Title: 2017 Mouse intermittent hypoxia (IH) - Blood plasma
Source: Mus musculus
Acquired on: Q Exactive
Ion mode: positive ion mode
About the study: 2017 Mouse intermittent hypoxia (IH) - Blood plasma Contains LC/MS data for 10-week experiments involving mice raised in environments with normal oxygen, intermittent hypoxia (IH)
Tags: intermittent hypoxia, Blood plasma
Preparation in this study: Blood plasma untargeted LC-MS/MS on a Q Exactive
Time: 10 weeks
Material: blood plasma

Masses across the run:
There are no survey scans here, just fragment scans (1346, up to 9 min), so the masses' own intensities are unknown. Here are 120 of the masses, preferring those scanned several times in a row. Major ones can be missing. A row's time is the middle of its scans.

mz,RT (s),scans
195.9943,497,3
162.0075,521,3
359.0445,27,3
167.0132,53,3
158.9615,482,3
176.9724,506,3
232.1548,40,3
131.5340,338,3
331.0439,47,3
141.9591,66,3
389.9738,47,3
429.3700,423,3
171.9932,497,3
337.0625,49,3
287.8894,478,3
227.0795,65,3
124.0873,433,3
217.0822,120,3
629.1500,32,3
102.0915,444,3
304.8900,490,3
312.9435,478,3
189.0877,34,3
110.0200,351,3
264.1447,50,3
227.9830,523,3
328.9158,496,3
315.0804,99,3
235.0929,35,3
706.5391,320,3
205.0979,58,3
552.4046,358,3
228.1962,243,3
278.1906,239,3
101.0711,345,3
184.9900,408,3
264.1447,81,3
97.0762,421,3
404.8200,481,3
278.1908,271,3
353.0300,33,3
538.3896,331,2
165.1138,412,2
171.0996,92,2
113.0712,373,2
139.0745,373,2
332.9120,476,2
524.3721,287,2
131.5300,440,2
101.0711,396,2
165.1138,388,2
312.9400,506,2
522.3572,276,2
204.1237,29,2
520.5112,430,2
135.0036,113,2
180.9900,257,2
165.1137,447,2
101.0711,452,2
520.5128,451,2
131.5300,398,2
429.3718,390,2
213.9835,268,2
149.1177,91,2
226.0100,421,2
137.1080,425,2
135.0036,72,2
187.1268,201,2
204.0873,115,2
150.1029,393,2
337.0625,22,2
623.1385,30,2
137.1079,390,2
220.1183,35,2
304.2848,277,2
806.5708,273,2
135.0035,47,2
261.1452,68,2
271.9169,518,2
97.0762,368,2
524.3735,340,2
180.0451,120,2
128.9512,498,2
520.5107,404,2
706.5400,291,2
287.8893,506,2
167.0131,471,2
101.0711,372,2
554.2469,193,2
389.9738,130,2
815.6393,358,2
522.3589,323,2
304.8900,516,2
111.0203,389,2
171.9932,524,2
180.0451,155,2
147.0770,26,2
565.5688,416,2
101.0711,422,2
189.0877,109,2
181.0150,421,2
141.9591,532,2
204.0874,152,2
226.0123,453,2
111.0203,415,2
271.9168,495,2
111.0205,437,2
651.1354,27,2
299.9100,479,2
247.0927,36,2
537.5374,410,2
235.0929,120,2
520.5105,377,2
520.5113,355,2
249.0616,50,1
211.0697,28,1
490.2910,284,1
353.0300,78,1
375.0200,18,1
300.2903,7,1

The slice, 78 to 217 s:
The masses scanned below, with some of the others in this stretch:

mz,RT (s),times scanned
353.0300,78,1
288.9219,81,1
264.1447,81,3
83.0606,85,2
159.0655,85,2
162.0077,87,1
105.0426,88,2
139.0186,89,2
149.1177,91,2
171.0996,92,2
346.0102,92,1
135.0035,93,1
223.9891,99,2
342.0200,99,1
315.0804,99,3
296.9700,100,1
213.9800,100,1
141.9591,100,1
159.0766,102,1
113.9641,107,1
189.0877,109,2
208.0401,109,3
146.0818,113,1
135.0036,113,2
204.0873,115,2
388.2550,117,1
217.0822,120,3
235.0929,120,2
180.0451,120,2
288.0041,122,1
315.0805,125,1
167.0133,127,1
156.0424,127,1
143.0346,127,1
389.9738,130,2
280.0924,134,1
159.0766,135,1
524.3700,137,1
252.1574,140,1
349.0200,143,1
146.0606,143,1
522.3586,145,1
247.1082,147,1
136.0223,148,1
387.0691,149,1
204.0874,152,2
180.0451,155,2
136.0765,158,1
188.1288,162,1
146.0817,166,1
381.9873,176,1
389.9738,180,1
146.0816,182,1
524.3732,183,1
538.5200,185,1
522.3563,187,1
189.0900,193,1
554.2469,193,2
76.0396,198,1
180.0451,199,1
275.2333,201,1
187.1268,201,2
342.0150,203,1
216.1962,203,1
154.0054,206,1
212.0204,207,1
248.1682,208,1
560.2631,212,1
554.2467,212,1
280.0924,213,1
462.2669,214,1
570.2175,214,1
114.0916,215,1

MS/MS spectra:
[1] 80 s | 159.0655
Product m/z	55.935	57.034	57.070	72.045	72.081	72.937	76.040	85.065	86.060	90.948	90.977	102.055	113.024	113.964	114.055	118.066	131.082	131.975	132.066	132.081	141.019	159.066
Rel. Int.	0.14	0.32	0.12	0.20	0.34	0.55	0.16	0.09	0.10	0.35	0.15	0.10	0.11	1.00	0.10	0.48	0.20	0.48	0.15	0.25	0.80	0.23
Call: Precursor loses C2H6O to 113.024. Tentative composition C7H11O4+. A better scan would help confirm this. Some main peaks are unassigned, so the spectrum may be mixed.

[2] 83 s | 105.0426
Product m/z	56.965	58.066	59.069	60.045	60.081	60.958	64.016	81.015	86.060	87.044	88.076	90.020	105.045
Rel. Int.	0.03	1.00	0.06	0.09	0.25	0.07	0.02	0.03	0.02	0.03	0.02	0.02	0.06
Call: Composition C4H6N2Na+; not identified further. Another ion of the same compound would help confirm this.

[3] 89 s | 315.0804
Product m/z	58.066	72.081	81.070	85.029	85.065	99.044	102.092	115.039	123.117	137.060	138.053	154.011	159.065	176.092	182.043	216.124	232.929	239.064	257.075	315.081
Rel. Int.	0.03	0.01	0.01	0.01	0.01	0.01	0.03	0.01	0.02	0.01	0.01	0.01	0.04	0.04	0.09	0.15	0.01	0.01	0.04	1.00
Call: Composition C10H16N2NaO8+; not identified further. Estimated probability 0.97. Class: Carboxylic acids and derivatives.

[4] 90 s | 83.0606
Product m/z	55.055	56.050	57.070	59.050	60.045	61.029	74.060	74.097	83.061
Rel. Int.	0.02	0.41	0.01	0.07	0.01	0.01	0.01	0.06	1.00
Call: Precursor loses HCN to 56.050. [M+H]+ of C4H6N2; best candidate, uncertain: Fomepizole, Cc1cn[nH]c1. Estimated probability 0.63. Class: Azoles.
Possible structures for C4H6N2 [M+H]+ (probability): Fomepizole, Cc1cn[nH]c1, p=63% | 4-methylimidazole, Cc1cnc[nH]1, p=6% | something else, p=31%

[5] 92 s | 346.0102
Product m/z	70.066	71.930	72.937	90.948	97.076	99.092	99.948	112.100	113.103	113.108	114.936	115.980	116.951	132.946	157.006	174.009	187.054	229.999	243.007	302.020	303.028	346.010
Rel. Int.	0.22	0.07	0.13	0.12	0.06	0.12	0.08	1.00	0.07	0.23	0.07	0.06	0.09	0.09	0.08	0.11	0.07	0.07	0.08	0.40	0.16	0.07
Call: Likely iron adduct ion: FeC10H14N2O8+. Estimated probability 0.61.

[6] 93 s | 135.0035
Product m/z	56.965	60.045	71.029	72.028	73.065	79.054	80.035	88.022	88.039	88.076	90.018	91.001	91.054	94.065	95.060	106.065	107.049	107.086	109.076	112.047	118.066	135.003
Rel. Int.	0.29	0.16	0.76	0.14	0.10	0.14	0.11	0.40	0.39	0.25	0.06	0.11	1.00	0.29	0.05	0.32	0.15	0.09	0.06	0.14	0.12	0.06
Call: Tentative composition C2H3N2O5+. May be an in-source fragment. Some main peaks are unassigned, so the spectrum may be mixed.

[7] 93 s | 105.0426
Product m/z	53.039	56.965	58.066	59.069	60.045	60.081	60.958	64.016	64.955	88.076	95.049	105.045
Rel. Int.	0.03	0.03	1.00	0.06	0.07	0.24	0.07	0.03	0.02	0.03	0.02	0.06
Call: Composition C4H6N2Na+; not identified further. Another ion of the same compound would help confirm this.

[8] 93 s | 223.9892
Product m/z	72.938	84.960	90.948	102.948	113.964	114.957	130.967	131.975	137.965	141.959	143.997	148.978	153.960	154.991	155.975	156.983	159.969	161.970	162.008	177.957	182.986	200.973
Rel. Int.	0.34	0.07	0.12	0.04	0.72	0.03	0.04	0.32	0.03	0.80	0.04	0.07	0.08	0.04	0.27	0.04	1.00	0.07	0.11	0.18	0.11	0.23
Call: Likely inorganic or metal-containing ion. Estimated probability 0.80.

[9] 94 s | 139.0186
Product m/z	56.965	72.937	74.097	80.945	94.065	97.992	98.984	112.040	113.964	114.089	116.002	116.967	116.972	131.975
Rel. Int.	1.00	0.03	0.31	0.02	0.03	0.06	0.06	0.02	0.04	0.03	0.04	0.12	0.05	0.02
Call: Likely inorganic or metal-containing ion. Estimated probability 0.80.

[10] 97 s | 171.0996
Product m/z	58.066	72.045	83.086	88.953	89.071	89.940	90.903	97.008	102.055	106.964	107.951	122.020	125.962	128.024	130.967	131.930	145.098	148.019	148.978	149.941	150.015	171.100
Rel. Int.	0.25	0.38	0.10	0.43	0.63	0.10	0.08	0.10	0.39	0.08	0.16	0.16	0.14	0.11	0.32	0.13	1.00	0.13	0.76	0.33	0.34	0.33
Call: Composition C7H16NaO3+; not identified further. Another ion of the same compound would help confirm this. Some main peaks are unassigned, so the spectrum may be mixed.

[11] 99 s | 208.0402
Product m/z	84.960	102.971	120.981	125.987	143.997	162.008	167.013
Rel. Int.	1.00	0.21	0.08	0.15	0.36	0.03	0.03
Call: Likely calcium adduct ion: CaC7H10N3O2+. Estimated probability 0.80.

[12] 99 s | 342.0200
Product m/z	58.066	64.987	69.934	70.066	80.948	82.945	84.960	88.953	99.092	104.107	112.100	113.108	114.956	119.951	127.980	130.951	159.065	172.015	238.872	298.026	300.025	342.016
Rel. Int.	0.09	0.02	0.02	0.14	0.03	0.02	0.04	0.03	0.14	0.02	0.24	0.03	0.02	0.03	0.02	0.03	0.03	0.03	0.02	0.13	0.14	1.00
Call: Fragments with one fitting formula: 113.108 C6H13N2+, 104.107 C5H14NO+, 99.092 C5H11N2+, 70.066 C4H8N+, 58.066 C3H8N+. No confident formula. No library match.

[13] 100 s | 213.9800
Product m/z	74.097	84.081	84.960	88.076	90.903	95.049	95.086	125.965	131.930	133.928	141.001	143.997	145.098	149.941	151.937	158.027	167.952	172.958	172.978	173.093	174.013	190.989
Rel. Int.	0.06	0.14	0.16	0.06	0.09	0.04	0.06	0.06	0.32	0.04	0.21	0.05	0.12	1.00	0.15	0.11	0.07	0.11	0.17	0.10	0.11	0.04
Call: Likely inorganic or metal-containing ion. Estimated probability 0.80.

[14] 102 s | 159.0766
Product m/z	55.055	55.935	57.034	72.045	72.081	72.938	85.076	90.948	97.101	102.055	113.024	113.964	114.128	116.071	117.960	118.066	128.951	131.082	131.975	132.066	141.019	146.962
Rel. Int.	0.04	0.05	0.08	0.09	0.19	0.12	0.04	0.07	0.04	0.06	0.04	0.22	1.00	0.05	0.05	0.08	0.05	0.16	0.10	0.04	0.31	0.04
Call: Precursor loses CO to 131.082. Composition C6H11N2O3+; not identified further. Another ion of the same compound would help confirm this. Some main peaks are unassigned, so the spectrum may be mixed.

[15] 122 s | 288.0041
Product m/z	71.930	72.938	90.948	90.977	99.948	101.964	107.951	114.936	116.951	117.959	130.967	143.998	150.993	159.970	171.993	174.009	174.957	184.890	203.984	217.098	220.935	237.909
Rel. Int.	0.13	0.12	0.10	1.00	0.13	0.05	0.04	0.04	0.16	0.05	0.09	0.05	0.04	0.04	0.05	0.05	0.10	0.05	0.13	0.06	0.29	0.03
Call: Likely inorganic or metal-containing ion. Estimated probability 0.80.

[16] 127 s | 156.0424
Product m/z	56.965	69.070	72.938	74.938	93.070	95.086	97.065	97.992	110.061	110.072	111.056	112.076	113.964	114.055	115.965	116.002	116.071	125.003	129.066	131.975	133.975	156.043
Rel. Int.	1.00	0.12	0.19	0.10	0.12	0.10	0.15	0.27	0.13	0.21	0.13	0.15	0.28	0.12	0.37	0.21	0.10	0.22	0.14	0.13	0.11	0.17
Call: Tentative composition C5H11KNO2+. This spectrum alone may not be enough to confirm it. Some main peaks are unassigned, so the spectrum may be mixed.

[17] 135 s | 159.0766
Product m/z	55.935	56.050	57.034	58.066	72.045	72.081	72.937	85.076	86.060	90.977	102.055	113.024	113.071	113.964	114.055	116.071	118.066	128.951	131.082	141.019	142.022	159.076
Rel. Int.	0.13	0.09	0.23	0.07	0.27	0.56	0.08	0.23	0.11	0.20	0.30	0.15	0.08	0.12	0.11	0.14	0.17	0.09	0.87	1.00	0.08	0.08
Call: Precursor loses CO to 131.082, HNCO to 116.071, CH3NO to 114.055, C2H2O3 to 85.076. Tentative composition C6H11N2O3+. Estimated probability 0.69.
Possible structures for C6H10N2O3 [M+H]+ (probability): 5-methyl-6-oxopiperazine-2-carboxylic acid, CC1NCC(C(=O)O)NC1=O, p=7% | CC(=N)C(=O)NC(C)C(=O)O (in silico), p=6% | CC1NC(C(=O)O)CNC1=O (in silico), p=3% | something else, p=84%

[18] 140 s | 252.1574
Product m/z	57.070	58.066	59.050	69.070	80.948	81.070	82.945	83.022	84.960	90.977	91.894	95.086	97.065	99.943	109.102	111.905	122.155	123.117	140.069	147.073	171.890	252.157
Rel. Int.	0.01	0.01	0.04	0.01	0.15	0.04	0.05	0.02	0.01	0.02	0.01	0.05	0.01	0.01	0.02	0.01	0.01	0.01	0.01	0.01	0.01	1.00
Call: Fragments with one fitting formula: 123.117 C9H15+, 109.102 C8H13+, 95.086 C7H11+, 81.070 C6H9+, 59.050 C3H7O+. No confident formula. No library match.

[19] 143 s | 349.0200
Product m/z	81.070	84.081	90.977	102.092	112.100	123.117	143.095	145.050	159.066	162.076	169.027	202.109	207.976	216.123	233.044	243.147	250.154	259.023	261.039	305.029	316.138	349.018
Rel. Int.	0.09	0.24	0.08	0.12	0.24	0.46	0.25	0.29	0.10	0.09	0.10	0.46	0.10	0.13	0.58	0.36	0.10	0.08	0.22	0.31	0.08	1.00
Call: Fragments with one fitting formula: 123.117 C9H15+, 102.092 C5H12NO+, 84.081 C5H10N+, 81.070 C6H9+. No confident formula. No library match.

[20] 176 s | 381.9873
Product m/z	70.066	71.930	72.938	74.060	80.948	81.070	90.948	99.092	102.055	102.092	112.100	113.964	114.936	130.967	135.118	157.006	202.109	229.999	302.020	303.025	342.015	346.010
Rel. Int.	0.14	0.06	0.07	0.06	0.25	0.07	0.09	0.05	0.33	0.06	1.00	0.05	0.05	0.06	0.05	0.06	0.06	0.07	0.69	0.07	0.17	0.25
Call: Likely iron adduct ion: FeC13H12NO9+. Estimated probability 0.66.

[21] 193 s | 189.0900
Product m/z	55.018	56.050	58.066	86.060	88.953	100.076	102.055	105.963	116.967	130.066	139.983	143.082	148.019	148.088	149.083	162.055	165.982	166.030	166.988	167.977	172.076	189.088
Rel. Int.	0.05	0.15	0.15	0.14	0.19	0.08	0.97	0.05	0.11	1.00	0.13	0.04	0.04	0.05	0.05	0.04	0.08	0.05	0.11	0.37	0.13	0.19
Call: Fragments with one fitting formula: 130.066 C9H8N+, 58.066 C3H8N+, 56.050 C3H6N+, 55.018 C3H3O+. No confident formula. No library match.

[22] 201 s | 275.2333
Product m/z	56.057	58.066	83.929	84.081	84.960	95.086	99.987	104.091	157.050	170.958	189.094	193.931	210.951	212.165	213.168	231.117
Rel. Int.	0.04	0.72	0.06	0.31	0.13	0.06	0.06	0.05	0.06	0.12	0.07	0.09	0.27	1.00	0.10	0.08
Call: Tentative composition C14H31N2O3+. Estimated probability 0.70.

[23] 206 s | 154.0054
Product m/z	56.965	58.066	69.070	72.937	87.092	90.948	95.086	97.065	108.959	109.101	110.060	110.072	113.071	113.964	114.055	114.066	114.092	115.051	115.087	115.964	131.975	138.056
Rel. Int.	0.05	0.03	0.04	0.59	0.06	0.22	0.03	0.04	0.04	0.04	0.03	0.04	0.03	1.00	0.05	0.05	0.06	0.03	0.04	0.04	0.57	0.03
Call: Likely inorganic or metal-containing ion. Estimated probability 0.80.

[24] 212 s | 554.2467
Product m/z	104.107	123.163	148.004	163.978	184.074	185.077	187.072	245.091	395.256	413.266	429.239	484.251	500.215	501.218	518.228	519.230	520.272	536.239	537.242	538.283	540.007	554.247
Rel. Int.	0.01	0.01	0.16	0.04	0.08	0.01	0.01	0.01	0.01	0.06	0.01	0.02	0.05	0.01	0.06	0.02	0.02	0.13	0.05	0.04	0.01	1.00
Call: Precursor loses H2O to 536.239, 3 H2O to 500.215. Fragments with one fitting formula: 104.107 C5H14NO+. No confident formula. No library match.

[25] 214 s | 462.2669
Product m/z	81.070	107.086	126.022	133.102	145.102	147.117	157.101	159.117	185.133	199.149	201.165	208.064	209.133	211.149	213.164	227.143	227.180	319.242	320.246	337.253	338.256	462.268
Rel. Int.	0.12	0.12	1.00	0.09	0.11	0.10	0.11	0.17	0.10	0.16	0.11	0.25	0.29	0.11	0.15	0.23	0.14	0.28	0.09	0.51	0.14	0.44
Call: Assigned product ions: 337.253 C24H33O+, 126.022 C2H8NO3S+. Tentative composition C26H40NO4S+. Estimated probability 0.64.

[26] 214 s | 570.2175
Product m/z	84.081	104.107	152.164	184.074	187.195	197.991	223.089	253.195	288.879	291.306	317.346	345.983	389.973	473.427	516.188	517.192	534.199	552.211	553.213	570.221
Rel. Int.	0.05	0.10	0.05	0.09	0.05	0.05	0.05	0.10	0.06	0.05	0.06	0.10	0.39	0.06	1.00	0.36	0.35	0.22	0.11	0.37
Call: Precursor loses 3 H2O to 516.188. Fragments with one fitting formula: 104.107 C5H14NO+, 84.081 C5H10N+. No confident formula. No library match.

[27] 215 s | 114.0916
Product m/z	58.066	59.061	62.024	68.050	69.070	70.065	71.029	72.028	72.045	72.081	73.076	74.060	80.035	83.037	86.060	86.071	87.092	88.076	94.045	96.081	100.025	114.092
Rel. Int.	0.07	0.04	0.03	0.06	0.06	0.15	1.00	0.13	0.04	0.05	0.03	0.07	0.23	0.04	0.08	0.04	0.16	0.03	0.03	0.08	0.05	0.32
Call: Fragment formulas: 96.081 C6H10N+, 70.065 C4H8N+. Likely formula C6H11NO ([M+H]+, ion C6H12NO+). Some main peaks are unassigned, so the spectrum may be mixed.

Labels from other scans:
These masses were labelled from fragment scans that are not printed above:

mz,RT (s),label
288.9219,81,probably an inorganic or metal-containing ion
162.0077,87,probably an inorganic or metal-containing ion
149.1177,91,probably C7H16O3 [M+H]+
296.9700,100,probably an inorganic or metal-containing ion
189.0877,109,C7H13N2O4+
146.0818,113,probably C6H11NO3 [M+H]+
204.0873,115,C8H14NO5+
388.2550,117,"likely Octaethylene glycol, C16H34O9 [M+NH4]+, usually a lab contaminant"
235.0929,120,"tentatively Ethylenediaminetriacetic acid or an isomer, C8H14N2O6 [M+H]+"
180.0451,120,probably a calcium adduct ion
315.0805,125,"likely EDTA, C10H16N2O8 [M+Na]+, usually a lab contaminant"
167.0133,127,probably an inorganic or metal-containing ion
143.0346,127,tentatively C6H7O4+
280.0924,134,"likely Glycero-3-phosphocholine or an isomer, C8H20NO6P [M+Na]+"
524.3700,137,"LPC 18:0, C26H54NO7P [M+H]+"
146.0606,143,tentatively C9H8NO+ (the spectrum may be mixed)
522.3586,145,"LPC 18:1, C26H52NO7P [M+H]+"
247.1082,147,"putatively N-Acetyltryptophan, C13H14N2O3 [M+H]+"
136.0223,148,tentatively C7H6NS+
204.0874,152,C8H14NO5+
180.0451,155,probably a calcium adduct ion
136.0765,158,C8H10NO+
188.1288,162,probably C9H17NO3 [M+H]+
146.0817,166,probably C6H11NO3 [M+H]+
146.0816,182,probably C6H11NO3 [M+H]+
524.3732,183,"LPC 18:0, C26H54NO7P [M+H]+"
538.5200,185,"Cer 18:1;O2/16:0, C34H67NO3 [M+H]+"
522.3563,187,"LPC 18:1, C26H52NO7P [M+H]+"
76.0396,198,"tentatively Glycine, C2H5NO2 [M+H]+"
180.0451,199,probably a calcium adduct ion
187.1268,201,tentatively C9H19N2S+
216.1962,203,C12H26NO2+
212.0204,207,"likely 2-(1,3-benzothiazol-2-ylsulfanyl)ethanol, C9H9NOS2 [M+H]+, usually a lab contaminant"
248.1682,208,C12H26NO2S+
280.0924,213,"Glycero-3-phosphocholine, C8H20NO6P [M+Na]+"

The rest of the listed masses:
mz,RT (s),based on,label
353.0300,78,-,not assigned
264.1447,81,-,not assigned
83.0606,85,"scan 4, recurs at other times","tentatively Fomepizole, C4H6N2 [M+H]+ (perhaps background, or a peak's tail)"
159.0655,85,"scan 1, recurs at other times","tentatively C7H11O4+ (the spectrum may be mixed) (perhaps background, or a peak's tail)"
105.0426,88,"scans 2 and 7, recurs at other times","probably C4H6N2Na+ (perhaps background, or a peak's tail)"
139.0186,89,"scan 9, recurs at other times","probably an inorganic or metal-containing ion (perhaps background, or a peak's tail)"
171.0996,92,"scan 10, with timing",probably [M+Na]+ of the molecule that gives 149.1177 (C7H16O3)
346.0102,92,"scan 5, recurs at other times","probably an iron adduct ion (perhaps background, or a peak's tail)"
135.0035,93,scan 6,tentatively C2H3N2O5+ (the spectrum may be mixed)
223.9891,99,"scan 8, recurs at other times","probably an inorganic or metal-containing ion (perhaps background, or a peak's tail)"
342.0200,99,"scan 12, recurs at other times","not assigned (perhaps background, or a peak's tail)"
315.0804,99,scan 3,C10H16N2NaO8+
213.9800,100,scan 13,probably an inorganic or metal-containing ion
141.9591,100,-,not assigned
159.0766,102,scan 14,probably C6H11N2O3+ (the spectrum may be mixed)
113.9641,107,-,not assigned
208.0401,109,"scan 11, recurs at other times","probably a calcium adduct ion (perhaps background, or a peak's tail)"
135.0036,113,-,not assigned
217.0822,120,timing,probably [M+H-H2O]+ of the molecule that gives 235.0929 (tentatively Ethylenediaminetriacetic acid or an isomer)
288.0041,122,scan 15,probably an inorganic or metal-containing ion
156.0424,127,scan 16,tentatively C5H11KNO2+ (the spectrum may be mixed)
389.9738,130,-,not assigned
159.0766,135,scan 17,tentatively C6H11N2O3+
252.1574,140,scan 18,not assigned
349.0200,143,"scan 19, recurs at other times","not assigned (perhaps background, or a peak's tail)"
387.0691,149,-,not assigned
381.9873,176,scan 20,probably an iron adduct ion
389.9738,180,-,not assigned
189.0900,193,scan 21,not assigned
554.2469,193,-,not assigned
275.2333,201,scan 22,tentatively C14H31N2O3+
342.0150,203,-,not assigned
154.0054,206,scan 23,probably an inorganic or metal-containing ion
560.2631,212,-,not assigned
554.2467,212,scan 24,not assigned
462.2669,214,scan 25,tentatively C26H40NO4S+
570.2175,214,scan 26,not assigned
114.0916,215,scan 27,probably C6H11NO [M+H]+ (the spectrum may be mixed)

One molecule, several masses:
- At 91 s, 2 masses probably come from one molecule, C7H16O3: 149.1177 [M+H]+ and 171.0996 [M+Na]+.
- At 120 s, 2 masses probably come from one molecule, tentatively Ethylenediaminetriacetic acid or an isomer (C8H14N2O6): 235.0929 [M+H]+ and 217.0822 [M+H-H2O]+.